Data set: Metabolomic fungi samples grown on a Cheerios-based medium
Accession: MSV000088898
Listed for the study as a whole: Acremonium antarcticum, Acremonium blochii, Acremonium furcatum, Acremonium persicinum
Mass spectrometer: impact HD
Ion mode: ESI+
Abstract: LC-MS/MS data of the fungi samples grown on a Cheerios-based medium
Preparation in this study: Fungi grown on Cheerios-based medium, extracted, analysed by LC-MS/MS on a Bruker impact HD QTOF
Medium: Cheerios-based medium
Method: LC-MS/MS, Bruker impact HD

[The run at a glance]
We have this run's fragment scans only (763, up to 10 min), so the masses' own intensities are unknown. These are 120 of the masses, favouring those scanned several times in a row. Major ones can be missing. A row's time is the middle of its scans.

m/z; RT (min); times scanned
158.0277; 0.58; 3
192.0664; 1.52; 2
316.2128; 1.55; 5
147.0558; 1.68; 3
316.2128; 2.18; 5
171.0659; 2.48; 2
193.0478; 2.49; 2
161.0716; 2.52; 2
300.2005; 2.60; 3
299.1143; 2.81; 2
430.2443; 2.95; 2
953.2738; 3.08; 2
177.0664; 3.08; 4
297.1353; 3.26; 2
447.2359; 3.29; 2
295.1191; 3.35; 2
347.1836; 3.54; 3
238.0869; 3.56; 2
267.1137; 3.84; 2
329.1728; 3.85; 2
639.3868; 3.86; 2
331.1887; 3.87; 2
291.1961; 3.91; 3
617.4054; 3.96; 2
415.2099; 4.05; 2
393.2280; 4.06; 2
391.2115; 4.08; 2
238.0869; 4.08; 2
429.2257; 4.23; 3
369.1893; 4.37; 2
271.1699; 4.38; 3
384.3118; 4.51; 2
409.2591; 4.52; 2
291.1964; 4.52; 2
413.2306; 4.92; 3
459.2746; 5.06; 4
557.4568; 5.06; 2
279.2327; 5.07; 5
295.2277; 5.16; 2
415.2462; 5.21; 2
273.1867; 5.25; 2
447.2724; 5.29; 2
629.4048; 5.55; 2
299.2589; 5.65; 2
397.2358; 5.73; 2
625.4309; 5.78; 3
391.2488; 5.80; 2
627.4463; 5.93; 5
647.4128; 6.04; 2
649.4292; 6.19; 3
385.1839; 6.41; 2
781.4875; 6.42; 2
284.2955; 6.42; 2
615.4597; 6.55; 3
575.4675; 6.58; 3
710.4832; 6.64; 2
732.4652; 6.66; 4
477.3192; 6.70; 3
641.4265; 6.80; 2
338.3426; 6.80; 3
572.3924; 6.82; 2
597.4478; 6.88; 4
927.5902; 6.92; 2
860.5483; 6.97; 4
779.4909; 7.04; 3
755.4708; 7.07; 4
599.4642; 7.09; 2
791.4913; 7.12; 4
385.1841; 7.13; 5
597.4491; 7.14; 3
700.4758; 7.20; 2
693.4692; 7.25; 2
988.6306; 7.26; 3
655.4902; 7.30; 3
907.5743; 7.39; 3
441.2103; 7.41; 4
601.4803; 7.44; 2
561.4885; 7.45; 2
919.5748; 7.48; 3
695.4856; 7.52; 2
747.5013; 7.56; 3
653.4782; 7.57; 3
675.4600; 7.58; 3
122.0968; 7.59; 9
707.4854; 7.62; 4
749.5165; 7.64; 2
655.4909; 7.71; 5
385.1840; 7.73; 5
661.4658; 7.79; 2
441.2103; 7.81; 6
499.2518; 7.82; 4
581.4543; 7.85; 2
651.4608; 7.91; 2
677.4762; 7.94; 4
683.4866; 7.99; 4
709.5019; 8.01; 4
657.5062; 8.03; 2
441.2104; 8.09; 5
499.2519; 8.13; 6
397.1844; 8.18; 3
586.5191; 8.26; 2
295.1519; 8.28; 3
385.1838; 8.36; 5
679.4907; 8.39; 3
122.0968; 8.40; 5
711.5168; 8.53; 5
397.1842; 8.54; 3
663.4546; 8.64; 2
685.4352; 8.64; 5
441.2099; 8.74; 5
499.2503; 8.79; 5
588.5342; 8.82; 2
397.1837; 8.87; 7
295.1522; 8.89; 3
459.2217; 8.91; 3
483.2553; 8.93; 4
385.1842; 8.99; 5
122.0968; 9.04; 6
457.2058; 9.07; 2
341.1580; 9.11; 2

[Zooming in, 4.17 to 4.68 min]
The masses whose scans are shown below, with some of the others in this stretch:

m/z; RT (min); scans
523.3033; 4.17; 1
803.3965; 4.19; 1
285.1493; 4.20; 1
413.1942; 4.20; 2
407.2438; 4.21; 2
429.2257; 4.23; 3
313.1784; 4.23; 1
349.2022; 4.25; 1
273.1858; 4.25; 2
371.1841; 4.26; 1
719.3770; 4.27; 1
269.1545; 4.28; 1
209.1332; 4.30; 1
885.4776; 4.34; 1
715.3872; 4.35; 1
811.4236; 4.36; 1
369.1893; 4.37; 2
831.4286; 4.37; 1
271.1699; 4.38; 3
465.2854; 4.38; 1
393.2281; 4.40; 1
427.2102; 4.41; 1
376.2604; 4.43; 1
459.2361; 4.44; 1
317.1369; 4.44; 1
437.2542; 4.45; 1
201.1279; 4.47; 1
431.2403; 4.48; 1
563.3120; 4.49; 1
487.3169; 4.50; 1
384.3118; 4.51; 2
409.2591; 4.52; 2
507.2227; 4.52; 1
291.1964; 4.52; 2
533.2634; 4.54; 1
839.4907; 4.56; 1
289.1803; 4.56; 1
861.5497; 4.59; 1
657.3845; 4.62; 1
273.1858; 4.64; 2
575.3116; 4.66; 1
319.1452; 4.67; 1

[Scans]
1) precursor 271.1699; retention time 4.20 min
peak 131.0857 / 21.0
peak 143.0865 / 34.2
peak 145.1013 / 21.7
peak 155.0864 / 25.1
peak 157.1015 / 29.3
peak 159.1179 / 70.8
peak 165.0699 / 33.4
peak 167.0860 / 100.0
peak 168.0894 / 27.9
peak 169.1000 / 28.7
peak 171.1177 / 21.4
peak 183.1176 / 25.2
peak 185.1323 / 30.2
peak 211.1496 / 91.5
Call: Composition C18H23O2+; not identified further.
Peak assignments: 211.1496 C16H19+ loss of C2H4O2; 185.1323 C14H17+ loss of C4H6O2; 183.1176 C14H15+ loss of C4H8O2; 171.1177 C13H15+; 167.0860 C13H11+; 159.1179 C12H15+; 157.1015 C12H13+; 155.0864 C12H11+; 145.1013 C11H13+; 143.0865 C11H11+; 131.0857 C10H11+
Candidates, with the chance of each: Cc1ccc2c(c1CCC1CC(O)CC(=O)O1)CCCC2 as [M+H-H2O]+, p=9%; Compactin diol lactone, CC1C=CC2=CCCC(O)C2C1CCC1CC(O)CC(=O)O1 as [M+H-2H2O]+, p=5%; something else, p=86%

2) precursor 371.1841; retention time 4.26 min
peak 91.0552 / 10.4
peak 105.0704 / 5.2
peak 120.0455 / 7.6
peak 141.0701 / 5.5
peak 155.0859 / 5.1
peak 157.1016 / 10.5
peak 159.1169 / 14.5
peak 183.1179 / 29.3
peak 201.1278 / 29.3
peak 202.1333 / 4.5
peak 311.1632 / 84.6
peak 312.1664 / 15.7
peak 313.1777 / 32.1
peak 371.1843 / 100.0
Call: C20H28NaO5+; most likely C20H28O5 as [M+Na]+. No structure assigned.
Peak assignments: 371.1843 C20H28NaO5+ (precursor); 313.1777 C18H26NaO3+ loss of C2H2O2; 311.1632 C18H24NaO3+ loss of C2H4O2; 201.1278 C14H17O+; 183.1179 C14H15+; 159.1169 C12H15+; 157.1016 C12H13+; 155.0859 C12H11+; 141.0701 C11H9+; 105.0704 C8H9+; 91.0552 C7H7+

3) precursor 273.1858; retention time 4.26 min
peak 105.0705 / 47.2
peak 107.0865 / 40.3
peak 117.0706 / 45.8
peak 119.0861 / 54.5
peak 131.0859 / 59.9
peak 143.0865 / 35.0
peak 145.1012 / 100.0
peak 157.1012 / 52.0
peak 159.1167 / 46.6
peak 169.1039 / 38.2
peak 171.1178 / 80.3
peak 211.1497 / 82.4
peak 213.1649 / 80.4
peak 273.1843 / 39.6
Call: Composition C18H25O2+; not identified further.
Peak assignments: 273.1843 C18H25O2+ (precursor); 213.1649 C16H21+ loss of C2H4O2; 211.1497 C16H19+ loss of C2H6O2; 171.1178 C13H15+; 159.1167 C12H15+; 157.1012 C12H13+; 145.1012 C11H13+; 143.0865 C11H11+; 131.0859 C10H11+; 119.0861 C9H11+; 117.0706 C9H9+; 107.0865 C8H11+; 105.0705 C8H9+

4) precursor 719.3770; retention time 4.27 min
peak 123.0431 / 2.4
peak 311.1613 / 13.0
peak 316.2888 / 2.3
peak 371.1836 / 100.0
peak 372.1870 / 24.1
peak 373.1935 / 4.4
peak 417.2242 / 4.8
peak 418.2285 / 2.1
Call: Appears at about the same time as scan 2, and the two masses fit one molecule, C20H28O5, as [M+Na]+ there and [2M+Na]+ here. So this ion is probably C40H56NaO10+.
Peak assignments: 371.1836 C20H28NaO5+

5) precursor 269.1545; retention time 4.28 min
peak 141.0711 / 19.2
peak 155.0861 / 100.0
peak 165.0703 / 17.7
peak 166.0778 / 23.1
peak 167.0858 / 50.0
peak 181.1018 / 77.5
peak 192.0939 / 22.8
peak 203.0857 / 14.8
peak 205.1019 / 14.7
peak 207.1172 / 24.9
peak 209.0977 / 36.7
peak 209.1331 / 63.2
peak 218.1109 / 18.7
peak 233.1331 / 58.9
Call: Composition C18H21O2+; not identified further.
Peak assignments: 233.1331 C18H17+ loss of 2 H2O; 209.1331 C16H17+ loss of C2H4O2; 209.0977 C15H13O+ loss of C3H8O; 207.1172 C16H15+ loss of C2H6O2; 205.1019 C16H13+; 203.0857 C16H11+; 192.0939 C15H12+•; 181.1018 C14H13+ loss of C4H8O2; 167.0858 C13H11+; 166.0778 C13H10+•; 165.0703 C13H9+; 155.0861 C12H11+; 141.0711 C11H9+

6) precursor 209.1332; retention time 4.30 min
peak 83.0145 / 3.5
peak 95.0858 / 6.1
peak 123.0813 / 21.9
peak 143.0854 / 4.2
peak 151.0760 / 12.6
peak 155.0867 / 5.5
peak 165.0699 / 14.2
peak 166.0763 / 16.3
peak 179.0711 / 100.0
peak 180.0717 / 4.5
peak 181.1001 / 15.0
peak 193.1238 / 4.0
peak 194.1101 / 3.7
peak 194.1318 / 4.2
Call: Ion formula probably C16H17+. This spectrum alone may not be enough to confirm it. Some main peaks are unassigned, so the spectrum may be mixed.

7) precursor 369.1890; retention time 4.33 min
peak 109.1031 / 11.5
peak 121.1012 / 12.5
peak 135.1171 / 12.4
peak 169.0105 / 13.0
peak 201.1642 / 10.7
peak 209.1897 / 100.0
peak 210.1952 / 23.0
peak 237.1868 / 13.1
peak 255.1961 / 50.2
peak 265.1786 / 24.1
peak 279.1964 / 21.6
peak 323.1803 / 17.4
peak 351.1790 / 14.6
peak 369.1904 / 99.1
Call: Tentatively 3-Hydroxytetradecane-1,3,4-tricarboxylate, CCCCCCCCCCC(C(=O)O)C(O)(CCC(=O)O)C(=O)O or a related isomer (C17H30O7, [M+Na]+).
Peak assignments: 369.1904 C17H30NaO7+ (precursor); 351.1790 C17H28NaO6+ loss of H2O; 265.1786 C14H26NaO3+; 255.1961 C15H27O3+; 209.1897 C14H25O+; 201.1642 C15H21+; 169.0105 C5H6NaO5+; 135.1171 C10H15+; 121.1012 C9H13+
Candidates for C17H30O7 [M+Na]+, with the chance of each: 3-Hydroxytetradecane-1,3,4-tricarboxylate, CCCCCCCCCCC(C(=O)O)C(O)(CCC(=O)O)C(=O)O, p=36%; 2-hydroxytetradecane-1,2,3-tricarboxylic acid, CCCCCCCCCCCC(C(=O)O)C(O)(CC(=O)O)C(=O)O, p=12%; something else, p=52%

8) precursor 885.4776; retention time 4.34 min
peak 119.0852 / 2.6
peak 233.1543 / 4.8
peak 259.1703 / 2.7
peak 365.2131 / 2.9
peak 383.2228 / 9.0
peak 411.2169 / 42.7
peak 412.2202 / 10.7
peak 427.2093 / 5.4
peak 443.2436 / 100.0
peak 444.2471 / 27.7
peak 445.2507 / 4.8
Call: Composition C52H69O12+; not identified further.
Peak assignments: 443.2436 C26H35O6+; 411.2169 C25H31O5+; 383.2228 C24H31O4+; 233.1543 C15H21O2+

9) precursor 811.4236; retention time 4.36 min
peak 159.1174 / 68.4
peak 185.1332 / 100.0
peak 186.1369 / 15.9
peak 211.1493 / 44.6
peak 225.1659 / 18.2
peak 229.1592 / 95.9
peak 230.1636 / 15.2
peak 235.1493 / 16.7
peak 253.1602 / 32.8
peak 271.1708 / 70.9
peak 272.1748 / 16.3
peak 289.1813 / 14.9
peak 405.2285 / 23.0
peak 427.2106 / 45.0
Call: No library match. No confident formula. Small ions: 159.1174 C12H15+.

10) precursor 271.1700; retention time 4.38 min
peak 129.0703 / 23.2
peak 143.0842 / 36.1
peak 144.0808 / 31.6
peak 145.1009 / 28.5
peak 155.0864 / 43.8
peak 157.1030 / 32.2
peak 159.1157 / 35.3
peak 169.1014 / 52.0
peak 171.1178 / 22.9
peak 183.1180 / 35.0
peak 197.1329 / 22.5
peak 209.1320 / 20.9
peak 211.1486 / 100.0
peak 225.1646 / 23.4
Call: Composition C18H23O2+; not identified further.
Peak assignments: 225.1646 C17H21+ loss of CH2O2; 211.1486 C16H19+ loss of C2H4O2; 197.1329 C15H17+ loss of C3H6O2; 183.1180 C14H15+ loss of C4H8O2; 171.1178 C13H15+; 169.1014 C13H13+; 155.0864 C12H11+; 145.1009 C11H13+; 129.0703 C10H9+

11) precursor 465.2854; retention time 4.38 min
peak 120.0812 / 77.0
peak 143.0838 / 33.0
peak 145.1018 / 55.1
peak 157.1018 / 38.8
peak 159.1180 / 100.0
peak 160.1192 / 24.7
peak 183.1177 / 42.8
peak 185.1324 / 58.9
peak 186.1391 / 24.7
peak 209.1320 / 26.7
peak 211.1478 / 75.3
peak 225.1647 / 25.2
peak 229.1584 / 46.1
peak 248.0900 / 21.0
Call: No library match. No confident formula. Small ions: 159.1180 C12H15+, 157.1018 C12H13+, 145.1018 C11H13+, 120.0812 C8H10N+.

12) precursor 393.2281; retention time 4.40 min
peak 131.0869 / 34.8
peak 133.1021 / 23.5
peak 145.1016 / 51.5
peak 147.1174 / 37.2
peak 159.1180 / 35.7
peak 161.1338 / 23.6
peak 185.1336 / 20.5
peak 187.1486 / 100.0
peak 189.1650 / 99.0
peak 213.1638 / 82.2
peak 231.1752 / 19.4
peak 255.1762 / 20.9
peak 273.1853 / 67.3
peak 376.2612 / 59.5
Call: C22H33O6+; most likely C22H32O6 as [M+H]+. No structure assigned.
Peak assignments: 273.1853 C18H25O2+; 255.1762 C18H23O+; 231.1752 C16H23O+; 213.1638 C16H21+; 189.1650 C14H21+; 187.1486 C14H19+; 185.1336 C14H17+; 161.1338 C12H17+; 159.1180 C12H15+; 147.1174 C11H15+; 145.1016 C11H13+; 133.1021 C10H13+; 131.0869 C10H11+
Candidates for C22H32O6 [M+H]+, with the chance of each: CC(=O)OC1CCC(OC(C)=O)C2(CC(=O)OC2C=C(C)CCC=C(C)C)C1, p=44%; CC(=O)OC1OC2OC(=O)CC1C2C1(C)CCC2=C(C(O)CCC2(C)C)C1C, p=8%; CC(=O)OC=CC1C(CC(=O)O)CCC2C1CCC1(C)C(OC(C)=O)CCC21, p=5%; COC(=O)C1(C)CCC2C3C(CC4CC(OC(C)=O)CCC42C)OC(=O)CC31, p=3%; something else, p=40%

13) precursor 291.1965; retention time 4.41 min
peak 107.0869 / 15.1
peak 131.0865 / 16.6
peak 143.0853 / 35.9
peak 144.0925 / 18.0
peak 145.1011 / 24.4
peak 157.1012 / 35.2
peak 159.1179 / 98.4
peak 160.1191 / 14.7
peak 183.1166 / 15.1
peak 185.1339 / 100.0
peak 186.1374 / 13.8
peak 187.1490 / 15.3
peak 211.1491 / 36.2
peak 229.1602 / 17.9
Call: C18H27O3+; most likely C18H26O3 as [M+H]+. No structure assigned.
Peak assignments: 229.1602 C16H21O+ loss of C2H6O2; 211.1491 C16H19+; 187.1490 C14H19+; 185.1339 C14H17+; 159.1179 C12H15+; 157.1012 C12H13+; 145.1011 C11H13+; 143.0853 C11H11+; 131.0865 C10H11+; 107.0869 C8H11+
Candidates for C18H26O3 [M+H]+, with the chance of each: CC1C=CC2=CC(O)CCC2C1CCC1CCCC(=O)O1, p=14%; CC(=O)OC1CCC2(C)C(=CCC3C(=O)C(C)CCC32)C1, p=5%; something else, p=81%

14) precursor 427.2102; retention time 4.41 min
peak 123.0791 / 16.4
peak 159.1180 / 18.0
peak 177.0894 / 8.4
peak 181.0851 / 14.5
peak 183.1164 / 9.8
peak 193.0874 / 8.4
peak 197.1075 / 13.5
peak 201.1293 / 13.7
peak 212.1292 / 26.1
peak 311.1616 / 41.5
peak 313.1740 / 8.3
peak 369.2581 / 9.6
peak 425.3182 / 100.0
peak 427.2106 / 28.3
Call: Ion formula probably C23H32NaO6+.

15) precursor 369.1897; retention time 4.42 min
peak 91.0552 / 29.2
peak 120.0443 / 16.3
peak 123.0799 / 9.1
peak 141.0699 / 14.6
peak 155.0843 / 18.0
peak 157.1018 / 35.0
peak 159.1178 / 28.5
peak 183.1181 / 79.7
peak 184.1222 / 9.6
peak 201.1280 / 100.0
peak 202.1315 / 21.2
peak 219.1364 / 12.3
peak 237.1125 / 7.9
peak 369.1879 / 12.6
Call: Tentatively 3-Hydroxytetradecane-1,3,4-tricarboxylate, CCCCCCCCCCC(C(=O)O)C(O)(CCC(=O)O)C(=O)O or a related isomer (C17H30O7, [M+Na]+). A better scan would help confirm this.
Peak assignments: 369.1879 C17H30NaO7+ (precursor); 219.1364 C12H20NaO2+; 201.1280 C14H17O+; 183.1181 C14H15+; 159.1178 C12H15+; 157.1018 C12H13+; 141.0699 C11H9+; 123.0799 C8H11O+; 91.0552 C7H7+
Candidates for C17H30O7 [M+Na]+, with the chance of each: 3-Hydroxytetradecane-1,3,4-tricarboxylate, CCCCCCCCCCC(C(=O)O)C(O)(CCC(=O)O)C(=O)O, p=27%; 2-hydroxytetradecane-1,2,3-tricarboxylic acid, CCCCCCCCCCCC(C(=O)O)C(O)(CC(=O)O)C(=O)O, p=9%; something else, p=64%

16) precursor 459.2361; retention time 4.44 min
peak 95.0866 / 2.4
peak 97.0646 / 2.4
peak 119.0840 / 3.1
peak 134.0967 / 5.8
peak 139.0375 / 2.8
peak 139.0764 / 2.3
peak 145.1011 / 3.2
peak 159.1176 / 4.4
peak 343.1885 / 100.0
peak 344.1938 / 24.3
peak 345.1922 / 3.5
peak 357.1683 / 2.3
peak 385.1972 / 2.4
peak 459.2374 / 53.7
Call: Ion formula probably C24H36NaO7+.
Peak assignments: 459.2374 C24H36NaO7+ (precursor); 343.1885 C19H28NaO4+; 159.1176 C12H15+

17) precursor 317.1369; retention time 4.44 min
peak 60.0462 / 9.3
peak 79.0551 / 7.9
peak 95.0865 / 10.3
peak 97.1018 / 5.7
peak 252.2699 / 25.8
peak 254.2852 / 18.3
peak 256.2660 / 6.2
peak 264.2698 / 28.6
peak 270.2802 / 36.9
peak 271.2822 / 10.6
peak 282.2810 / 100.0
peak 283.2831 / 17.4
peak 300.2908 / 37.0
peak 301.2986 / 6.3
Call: Ion formula probably C16H22NaO5+. A better scan would help confirm this. Some main peaks are unassigned, so the spectrum may be mixed.

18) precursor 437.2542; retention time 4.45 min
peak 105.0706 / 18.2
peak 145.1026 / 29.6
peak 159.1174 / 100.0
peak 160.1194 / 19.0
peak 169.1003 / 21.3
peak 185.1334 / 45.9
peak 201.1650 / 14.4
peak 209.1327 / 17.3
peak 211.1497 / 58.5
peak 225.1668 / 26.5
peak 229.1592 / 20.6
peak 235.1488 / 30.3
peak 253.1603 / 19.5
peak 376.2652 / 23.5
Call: Composition C24H37O7+; not identified further.
Peak assignments: 235.1488 C18H19+; 229.1592 C16H21O+; 211.1497 C16H19+; 209.1327 C16H17+; 201.1650 C15H21+; 185.1334 C14H17+; 159.1174 C12H15+; 145.1026 C11H13+; 105.0706 C8H9+

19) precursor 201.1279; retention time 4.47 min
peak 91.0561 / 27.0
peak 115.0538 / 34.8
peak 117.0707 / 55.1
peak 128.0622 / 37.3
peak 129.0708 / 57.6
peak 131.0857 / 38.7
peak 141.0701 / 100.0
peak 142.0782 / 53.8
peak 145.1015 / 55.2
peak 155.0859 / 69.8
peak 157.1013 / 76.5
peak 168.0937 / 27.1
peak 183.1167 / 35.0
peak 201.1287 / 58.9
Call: Composition C14H17O+; not identified further.
Peak assignments: 201.1287 C14H17O+ (precursor); 183.1167 C14H15+ loss of H2O; 168.0937 C13H12+•; 157.1013 C12H13+ loss of C2H4O; 155.0859 C12H11+ loss of C2H6O; 145.1015 C11H13+ loss of C3H4O; 142.0782 C11H10+•; 141.0701 C11H9+ loss of C3H8O; 131.0857 C10H11+ loss of C4H6O; 129.0708 C10H9+ loss of C4H8O; 128.0622 C10H8+•; 117.0707 C9H9+ loss of C5H8O; 115.0538 C9H7+ loss of C5H10O

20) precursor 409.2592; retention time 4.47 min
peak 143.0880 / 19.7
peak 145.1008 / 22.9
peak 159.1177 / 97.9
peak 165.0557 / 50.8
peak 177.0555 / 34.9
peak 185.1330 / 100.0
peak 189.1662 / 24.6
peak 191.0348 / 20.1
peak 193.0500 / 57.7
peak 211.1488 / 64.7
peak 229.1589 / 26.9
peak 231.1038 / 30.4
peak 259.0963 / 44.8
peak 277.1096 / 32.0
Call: C23H37O6+; most likely C23H36O6 as [M+H]+. No structure assigned.
Peak assignments: 229.1589 C16H21O+; 211.1488 C16H19+; 193.0500 C10H9O4+; 191.0348 C10H7O4+; 185.1330 C14H17+; 177.0555 C10H9O3+; 165.0557 C9H9O3+; 159.1177 C12H15+; 145.1008 C11H13+
Candidates for C23H36O6 [M+H]+, with the chance of each: Mevinic acid, CCC(C)C(=O)OC1CCC=C2C=CC(C)C(CCC(O)CC(O)CC(=O)O)C21, p=20%; CCC(C)C(=O)OC1CC(C)C=C2C=CCC(CCC(O)CC(O)CC(=O)O)C21, p=12%; CC(C)CC(=O)OC1CCC=C2C=CC(C)C(CCC(O)CC(O)CC(=O)O)C21, p=9%; CCC(C)C(=O)OC1CC=CC2=CCC(C)C(CCC(O)CC(O)CC(=O)O)C21, p=7%; CCC(C)C(=O)OC1CC(O)CC2C=CC(C)C(CCC3CC(O)CC(=O)O3)C21, p=5%; something else, p=47%

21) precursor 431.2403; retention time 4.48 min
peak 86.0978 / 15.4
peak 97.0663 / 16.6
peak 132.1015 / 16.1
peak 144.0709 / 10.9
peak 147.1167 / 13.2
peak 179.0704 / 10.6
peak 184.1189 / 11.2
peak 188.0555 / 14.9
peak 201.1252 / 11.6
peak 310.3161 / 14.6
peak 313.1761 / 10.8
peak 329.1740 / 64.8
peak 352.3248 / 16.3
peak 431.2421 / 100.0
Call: Comes out with scan 20, and the two masses fit one molecule, C23H36O6, as [M+H]+ there and [M+Na]+ here. Without that clue: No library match. No confident formula. Small ions: 147.1167 C11H15+.

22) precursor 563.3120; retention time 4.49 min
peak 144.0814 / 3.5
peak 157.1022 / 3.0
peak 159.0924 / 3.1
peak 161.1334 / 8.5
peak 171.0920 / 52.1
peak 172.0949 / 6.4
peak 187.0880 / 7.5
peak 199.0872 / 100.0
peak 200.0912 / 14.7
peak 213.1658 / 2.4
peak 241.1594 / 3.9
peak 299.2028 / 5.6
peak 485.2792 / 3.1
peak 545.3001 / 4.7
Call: [M+H]+, C33H42N2O6, CC(=O)OC1CC2C(C)(C)OC(=O)C=CC2(C)C2CCC3(C)OC4(CC3C12C)c1ccccc1N1C(=O)C(C)NC14, Teraspiridole A [level 2].
Peak assignments: 299.2028 C20H27O2+; 241.1594 C17H21O+; 199.0872 C12H11N2O+; 187.0880 C11H11N2O+; 171.0920 C11H11N2+; 161.1334 C12H17+; 159.0924 C10H11N2+; 157.1022 C12H13+; 144.0814 C10H10N+

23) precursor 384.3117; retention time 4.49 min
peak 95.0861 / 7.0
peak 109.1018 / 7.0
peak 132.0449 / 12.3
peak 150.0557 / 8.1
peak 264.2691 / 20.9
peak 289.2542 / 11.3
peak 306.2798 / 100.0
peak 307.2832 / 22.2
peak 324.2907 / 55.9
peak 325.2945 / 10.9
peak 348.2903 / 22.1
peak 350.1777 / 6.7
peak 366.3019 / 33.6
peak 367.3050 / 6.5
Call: Composition C22H42NO4+; not identified further.
Peak assignments: 366.3019 C22H40NO3+ loss of H2O; 348.2903 C22H38NO2+ loss of 2 H2O; 324.2907 C20H38NO2+ loss of C2H4O2; 306.2798 C20H36NO+ loss of C2H6O3; 289.2542 C20H33O+; 264.2691 C18H34N+; 150.0557 C8H8NO2+; 132.0449 C8H6NO+; 109.1018 C8H13+; 95.0861 C7H11+

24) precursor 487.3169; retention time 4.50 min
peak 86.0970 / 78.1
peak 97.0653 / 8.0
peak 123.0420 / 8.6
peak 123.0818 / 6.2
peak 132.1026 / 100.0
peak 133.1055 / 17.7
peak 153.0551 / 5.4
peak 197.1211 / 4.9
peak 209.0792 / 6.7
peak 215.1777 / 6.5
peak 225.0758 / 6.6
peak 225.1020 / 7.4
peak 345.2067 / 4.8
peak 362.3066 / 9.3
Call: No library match. No confident formula. Small ions: 153.0551 C8H9O3+, 132.1026 C6H14NO2+, 97.0653 C6H9O+, 86.0970 C5H12N+.

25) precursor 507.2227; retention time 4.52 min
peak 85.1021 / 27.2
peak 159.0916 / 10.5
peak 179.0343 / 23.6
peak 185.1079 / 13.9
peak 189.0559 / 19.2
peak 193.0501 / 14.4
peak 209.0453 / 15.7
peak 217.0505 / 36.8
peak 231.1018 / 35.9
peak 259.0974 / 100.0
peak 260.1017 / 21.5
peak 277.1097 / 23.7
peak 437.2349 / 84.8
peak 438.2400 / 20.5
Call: Ion formula probably C26H35O10+.
Peak assignments: 259.0974 C15H15O4+; 231.1018 C14H15O3+; 217.0505 C12H9O4+; 209.0453 C10H9O5+; 193.0501 C10H9O4+; 189.0559 C11H9O3+; 179.0343 C9H7O4+; 85.1021 C6H13+

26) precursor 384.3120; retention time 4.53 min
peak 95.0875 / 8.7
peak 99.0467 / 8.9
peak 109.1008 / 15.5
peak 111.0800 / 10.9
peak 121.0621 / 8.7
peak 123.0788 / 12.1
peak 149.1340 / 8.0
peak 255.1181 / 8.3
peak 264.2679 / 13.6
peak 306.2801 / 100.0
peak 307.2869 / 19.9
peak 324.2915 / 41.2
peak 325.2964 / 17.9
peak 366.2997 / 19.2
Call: Ion formula probably C22H42NO4+. This ion alone may not settle the call.
Peak assignments: 324.2915 C20H38NO2+ loss of C2H4O2; 306.2801 C20H36NO+ loss of C2H6O3; 111.0800 C7H11O+; 109.1008 C8H13+

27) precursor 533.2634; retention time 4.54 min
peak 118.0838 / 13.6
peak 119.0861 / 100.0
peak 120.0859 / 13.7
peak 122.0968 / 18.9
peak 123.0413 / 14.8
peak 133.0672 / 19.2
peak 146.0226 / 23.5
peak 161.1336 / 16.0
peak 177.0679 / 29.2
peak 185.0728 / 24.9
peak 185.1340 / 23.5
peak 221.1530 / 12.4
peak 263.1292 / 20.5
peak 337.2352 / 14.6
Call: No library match. No confident formula. Small ions: 161.1336 C12H17+, 122.0968 C8H12N+, 119.0861 C9H11+.

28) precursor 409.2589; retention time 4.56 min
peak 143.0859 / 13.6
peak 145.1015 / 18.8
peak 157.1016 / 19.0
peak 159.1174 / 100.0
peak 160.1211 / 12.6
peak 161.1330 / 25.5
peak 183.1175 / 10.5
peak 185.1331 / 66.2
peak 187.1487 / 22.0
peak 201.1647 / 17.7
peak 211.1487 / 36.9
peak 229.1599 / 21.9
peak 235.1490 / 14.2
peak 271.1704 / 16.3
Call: C23H37O6+; most likely C23H36O6 as [M+H]+. No structure assigned. Likely class: Hydroxy acids and derivatives.
Peak assignments: 229.1599 C16H21O+; 211.1487 C16H19+; 201.1647 C15H21+; 187.1487 C14H19+; 185.1331 C14H17+; 183.1175 C14H15+; 161.1330 C12H17+; 159.1174 C12H15+; 157.1016 C12H13+; 145.1015 C11H13+; 143.0859 C11H11+
Candidates for C23H36O6 [M+H]+, with the chance of each: Mevinic acid, CCC(C)C(=O)OC1CCC=C2C=CC(C)C(CCC(O)CC(O)CC(=O)O)C21, p=27%; CCC(C)C(=O)OC1CC(C)C=C2C=CCC(CCC(O)CC(O)CC(=O)O)C21, p=6%; CCC(C)OC(=O)C1CCC=C2C=CC(C)C(CCC(O)CC(O)CC(=O)O)C21, p=4%; something else, p=63%

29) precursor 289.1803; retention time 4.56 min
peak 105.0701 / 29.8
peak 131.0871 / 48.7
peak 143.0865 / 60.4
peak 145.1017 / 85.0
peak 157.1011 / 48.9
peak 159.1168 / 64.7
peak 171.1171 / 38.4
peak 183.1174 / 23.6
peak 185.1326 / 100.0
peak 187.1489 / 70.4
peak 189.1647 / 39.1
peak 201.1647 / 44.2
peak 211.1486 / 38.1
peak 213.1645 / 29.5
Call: Composition C18H25O3+; not identified further.
Peak assignments: 213.1645 C16H21+ loss of C2H4O3; 211.1486 C16H19+ loss of C2H6O3; 201.1647 C15H21+ loss of C3H4O3; 189.1647 C14H21+; 187.1489 C14H19+; 185.1326 C14H17+; 183.1174 C14H15+; 171.1171 C13H15+; 159.1168 C12H15+; 157.1011 C12H13+; 145.1017 C11H13+; 143.0865 C11H11+; 105.0701 C8H9+
Candidates for C18H26O4 [M+H-H2O]+, with the chance of each: Compactin diol lactone, CC1C=CC2=CCCC(O)C2C1CCC1CC(O)CC(=O)O1, p=10%; CC1C=C2C=CCC(CCC3CC(O)CC(=O)O3)C2C(O)C1, p=7%; something else, p=83%

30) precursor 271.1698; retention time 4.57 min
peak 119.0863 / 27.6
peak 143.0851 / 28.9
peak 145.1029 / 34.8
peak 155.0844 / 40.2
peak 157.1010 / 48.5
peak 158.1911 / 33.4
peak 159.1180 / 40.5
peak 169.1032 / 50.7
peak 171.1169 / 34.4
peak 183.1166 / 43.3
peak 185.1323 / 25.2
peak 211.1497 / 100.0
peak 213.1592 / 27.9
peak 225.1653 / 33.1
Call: Composition C18H23O2+; not identified further.
Peak assignments: 225.1653 C17H21+ loss of CH2O2; 211.1497 C16H19+ loss of C2H4O2; 185.1323 C14H17+ loss of C4H6O2; 183.1166 C14H15+ loss of C4H8O2; 171.1169 C13H15+; 159.1180 C12H15+; 157.1010 C12H13+; 143.0851 C11H11+; 119.0863 C9H11+

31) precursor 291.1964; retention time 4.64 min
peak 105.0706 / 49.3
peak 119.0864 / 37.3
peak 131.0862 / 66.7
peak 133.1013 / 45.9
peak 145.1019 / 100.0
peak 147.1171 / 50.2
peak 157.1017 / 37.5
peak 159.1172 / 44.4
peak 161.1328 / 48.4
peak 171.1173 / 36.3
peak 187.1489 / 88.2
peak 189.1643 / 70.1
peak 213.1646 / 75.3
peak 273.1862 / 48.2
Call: Composition C18H27O3+; not identified further.
Peak assignments: 273.1862 C18H25O2+ loss of H2O; 213.1646 C16H21+ loss of C2H6O3; 189.1643 C14H21+; 187.1489 C14H19+; 171.1173 C13H15+; 161.1328 C12H17+; 159.1172 C12H15+; 157.1017 C12H13+; 147.1171 C11H15+; 145.1019 C11H13+; 133.1013 C10H13+; 131.0862 C10H11+; 119.0864 C9H11+; 105.0706 C8H9+
Candidates for C18H26O3 [M+H]+, with the chance of each: CC1C=CC2CCCCC2C1C=CC1CC(O)CC(=O)O1 (in silico), p=13%; something else, p=87%

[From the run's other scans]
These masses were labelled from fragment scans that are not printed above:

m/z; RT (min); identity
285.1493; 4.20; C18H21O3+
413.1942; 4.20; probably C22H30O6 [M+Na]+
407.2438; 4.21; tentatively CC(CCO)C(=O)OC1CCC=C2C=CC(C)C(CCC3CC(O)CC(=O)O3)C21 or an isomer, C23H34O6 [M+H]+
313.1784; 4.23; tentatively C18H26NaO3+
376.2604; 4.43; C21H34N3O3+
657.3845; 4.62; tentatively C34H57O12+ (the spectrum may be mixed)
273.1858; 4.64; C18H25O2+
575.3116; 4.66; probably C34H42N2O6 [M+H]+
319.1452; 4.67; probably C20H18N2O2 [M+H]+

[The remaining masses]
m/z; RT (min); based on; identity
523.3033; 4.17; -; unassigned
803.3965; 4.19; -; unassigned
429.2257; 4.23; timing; probably [M+Na]+ of the molecule that gives 407.2438 (C23H34O6)
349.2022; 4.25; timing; probably [M+H]+ of the molecule that gives 371.1841 (C20H28O5)
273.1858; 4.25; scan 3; C18H25O2+
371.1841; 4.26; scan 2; probably C20H28O5 [M+Na]+
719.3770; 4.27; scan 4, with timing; probably [2M+Na]+ of the molecule that gives 371.1841 (C20H28O5)
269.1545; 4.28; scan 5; C18H21O2+
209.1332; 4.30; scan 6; tentatively C16H17+ (the spectrum may be mixed)
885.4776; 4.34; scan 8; C52H69O12+
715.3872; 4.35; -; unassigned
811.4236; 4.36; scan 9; unassigned
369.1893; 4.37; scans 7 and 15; tentatively 3-Hydroxytetradecane-1,3,4-tricarboxylate or an isomer, C17H30O7 [M+Na]+
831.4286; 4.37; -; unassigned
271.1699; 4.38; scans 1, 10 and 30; C18H23O2+
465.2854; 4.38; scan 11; unassigned
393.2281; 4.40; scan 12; probably C22H32O6 [M+H]+
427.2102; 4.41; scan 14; tentatively C23H32NaO6+
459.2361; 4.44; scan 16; tentatively C24H36NaO7+
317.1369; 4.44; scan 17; tentatively C16H22NaO5+ (the spectrum may be mixed)
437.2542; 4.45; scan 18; C24H37O7+
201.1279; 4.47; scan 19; C14H17O+
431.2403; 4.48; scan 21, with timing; probably [M+Na]+ of the molecule that gives 409.2591 (C23H36O6)
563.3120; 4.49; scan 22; putatively Teraspiridole A, C33H42N2O6 [M+H]+
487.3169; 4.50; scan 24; unassigned
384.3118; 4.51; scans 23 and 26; C22H42NO4+
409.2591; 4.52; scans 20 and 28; probably C23H36O6 [M+H]+
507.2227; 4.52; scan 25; tentatively C26H35O10+
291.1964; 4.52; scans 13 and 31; probably C18H26O3 [M+H]+
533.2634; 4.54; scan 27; unassigned
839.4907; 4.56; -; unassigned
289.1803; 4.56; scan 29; C18H25O3+
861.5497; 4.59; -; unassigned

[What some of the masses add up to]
- At 4.21 min, 2 masses probably come from one molecule, tentatively CC(CCO)C(=O)OC1CCC=C2C=CC(C)C(CCC3CC(O)CC(=O)O3)C21 or an isomer (C23H34O6): 407.2438 [M+H]+ and 429.2257 [M+Na]+.
- At 4.26 min, 3 masses probably come from one molecule, C20H28O5: 371.1841 [M+Na]+, 349.2022 [M+H]+ and 719.3770 [2M+Na]+.
- At 4.52 min, 2 masses probably come from one molecule, C23H36O6: 409.2591 [M+H]+ and 431.2403 [M+Na]+.